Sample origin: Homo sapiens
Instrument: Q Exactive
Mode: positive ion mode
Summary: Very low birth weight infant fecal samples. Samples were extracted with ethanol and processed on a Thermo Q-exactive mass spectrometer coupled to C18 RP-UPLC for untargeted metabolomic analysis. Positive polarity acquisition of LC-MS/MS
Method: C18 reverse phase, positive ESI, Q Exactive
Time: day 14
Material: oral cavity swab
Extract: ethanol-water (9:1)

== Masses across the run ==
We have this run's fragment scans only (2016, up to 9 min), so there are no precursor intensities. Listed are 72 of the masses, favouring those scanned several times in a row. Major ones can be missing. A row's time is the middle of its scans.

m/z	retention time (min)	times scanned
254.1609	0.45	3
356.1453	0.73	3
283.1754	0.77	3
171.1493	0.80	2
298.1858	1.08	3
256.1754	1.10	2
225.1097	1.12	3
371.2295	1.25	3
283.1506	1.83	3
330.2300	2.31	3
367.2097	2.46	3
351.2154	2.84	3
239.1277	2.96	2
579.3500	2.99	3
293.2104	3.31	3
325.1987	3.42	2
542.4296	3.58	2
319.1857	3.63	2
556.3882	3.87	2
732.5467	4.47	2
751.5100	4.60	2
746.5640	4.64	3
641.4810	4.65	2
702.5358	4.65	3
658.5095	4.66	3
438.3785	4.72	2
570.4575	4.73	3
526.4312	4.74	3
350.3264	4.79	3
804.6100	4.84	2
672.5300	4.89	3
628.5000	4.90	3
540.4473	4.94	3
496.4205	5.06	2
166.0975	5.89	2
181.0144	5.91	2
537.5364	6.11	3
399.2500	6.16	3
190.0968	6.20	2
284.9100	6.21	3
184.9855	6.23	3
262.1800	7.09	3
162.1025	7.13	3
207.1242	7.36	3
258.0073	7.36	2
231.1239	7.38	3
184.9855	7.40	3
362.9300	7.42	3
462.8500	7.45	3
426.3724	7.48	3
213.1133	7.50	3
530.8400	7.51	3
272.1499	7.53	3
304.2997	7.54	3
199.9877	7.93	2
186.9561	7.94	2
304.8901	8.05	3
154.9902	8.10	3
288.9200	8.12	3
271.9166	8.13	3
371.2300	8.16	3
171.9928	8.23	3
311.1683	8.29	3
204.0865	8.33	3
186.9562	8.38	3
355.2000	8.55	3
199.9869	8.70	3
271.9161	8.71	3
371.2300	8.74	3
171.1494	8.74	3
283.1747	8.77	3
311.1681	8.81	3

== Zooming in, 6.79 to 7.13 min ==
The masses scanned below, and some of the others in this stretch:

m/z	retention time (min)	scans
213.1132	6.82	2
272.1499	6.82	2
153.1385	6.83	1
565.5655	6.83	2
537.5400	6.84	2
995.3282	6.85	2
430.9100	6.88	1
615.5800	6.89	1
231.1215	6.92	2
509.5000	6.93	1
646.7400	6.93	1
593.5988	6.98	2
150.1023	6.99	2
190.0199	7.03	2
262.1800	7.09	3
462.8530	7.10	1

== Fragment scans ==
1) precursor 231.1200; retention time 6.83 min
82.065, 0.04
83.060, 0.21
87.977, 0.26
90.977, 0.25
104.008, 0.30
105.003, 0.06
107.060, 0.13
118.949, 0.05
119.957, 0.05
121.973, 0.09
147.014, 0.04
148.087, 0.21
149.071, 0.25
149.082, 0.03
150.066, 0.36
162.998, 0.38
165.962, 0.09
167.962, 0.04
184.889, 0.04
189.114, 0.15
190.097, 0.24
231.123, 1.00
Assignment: Fragments with one fitting formula: 148.087 C8H10N3+, 107.060 C6H7N2+, 83.060 C4H7N2+, 82.065 C5H8N+. No formula scored well. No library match.

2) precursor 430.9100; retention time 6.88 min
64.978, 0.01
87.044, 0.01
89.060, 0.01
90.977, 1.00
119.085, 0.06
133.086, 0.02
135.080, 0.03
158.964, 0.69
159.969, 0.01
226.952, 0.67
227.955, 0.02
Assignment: Reads as salt cluster ion. Estimated probability 0.80.

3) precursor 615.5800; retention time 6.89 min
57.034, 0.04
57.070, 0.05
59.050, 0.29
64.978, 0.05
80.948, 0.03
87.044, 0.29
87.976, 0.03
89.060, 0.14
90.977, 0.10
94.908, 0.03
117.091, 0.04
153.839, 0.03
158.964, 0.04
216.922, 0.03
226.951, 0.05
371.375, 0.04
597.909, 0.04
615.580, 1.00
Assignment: [M+Na]+ of C38H76N2O2; probably CCCCCCCCCCCCCCCCCC(=O)NCCNC(=O)CCCCCCCCCCCCCCCCC or a near isomer. Estimated probability 0.71. Likely class: Fatty Acyls. Another ion of the same compound would help confirm this.
Annotated peaks: 57.034 = C3H5O+; 57.070 = C4H9+; 59.050 = C3H7O+; 87.044 = C4H7O2+; 117.091 = C6H13O2+; 615.580 = C38H76N2NaO2+ (precursor)

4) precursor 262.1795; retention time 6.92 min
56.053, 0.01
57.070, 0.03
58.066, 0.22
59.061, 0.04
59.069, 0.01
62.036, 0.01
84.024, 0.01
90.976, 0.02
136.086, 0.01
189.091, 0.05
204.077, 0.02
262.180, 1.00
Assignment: Ion formula probably C16H24NO2+. Estimated probability 0.64.
Possible structures for C16H23NO2 [M+H]+ (probability): (2,2,6,6-tetramethylpiperidin-4-yl) benzoate, CC1(C)CC(OC(=O)c2ccccc2)CC(C)(C)N1, p=0.15; other, p=0.85
Annotated peaks: 57.070 = C4H9+; 58.066 = C3H8N+; 189.091 = C12H13O2+ (loss of C4H11N); 262.180 = C16H24NO2+ (precursor)

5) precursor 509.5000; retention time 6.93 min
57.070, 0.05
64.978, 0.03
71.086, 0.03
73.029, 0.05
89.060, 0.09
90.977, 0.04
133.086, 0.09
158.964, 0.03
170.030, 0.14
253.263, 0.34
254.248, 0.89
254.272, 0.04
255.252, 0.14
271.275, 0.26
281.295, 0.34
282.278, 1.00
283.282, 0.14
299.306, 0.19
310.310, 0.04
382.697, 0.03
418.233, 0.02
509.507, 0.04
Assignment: [M+H]+ of C32H64N2O2; probably N-[2-(tetradecanoylamino)ethyl]hexadecanamide, CCCCCCCCCCCCCCCC(=O)NCCNC(=O)CCCCCCCCCCCCC or a near isomer. Estimated probability 0.78.
Annotated peaks: 57.070 = C4H9+; 73.029 = C3H5O2+; 253.263 = C16H33N2+; 254.248 = C16H32NO+; 271.275 = C16H35N2O+; 281.295 = C18H37N2+; 282.278 = C18H36NO+; 299.306 = C18H39N2O+; 509.507 = C32H65N2O2+ (precursor)

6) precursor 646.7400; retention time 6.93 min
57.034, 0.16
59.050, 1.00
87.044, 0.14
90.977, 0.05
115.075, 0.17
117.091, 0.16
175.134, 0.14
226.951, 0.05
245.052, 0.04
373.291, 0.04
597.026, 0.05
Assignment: Fragments with one fitting formula: 87.044 C4H7O2+, 59.050 C3H7O+, 57.034 C3H5O+. No formula scored well. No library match.

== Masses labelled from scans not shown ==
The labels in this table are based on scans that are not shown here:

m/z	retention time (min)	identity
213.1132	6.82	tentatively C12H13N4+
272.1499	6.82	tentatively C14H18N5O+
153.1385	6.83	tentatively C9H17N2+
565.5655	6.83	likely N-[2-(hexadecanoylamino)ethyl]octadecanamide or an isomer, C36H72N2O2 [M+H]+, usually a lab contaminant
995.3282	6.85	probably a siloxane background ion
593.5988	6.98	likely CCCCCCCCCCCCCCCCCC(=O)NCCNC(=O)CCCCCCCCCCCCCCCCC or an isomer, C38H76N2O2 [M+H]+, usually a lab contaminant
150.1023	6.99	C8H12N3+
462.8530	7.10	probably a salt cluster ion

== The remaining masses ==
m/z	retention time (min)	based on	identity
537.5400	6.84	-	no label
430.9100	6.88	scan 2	probably a salt cluster ion
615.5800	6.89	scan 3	likely CCCCCCCCCCCCCCCCCC(=O)NCCNC(=O)CCCCCCCCCCCCCCCCC or an isomer, C38H76N2O2 [M+Na]+, usually a lab contaminant
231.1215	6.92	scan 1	no label
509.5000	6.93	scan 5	likely N-[2-(tetradecanoylamino)ethyl]hexadecanamide or an isomer, C32H64N2O2 [M+H]+, usually a lab contaminant
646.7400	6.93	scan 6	no label
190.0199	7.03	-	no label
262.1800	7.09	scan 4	tentatively C16H24NO2+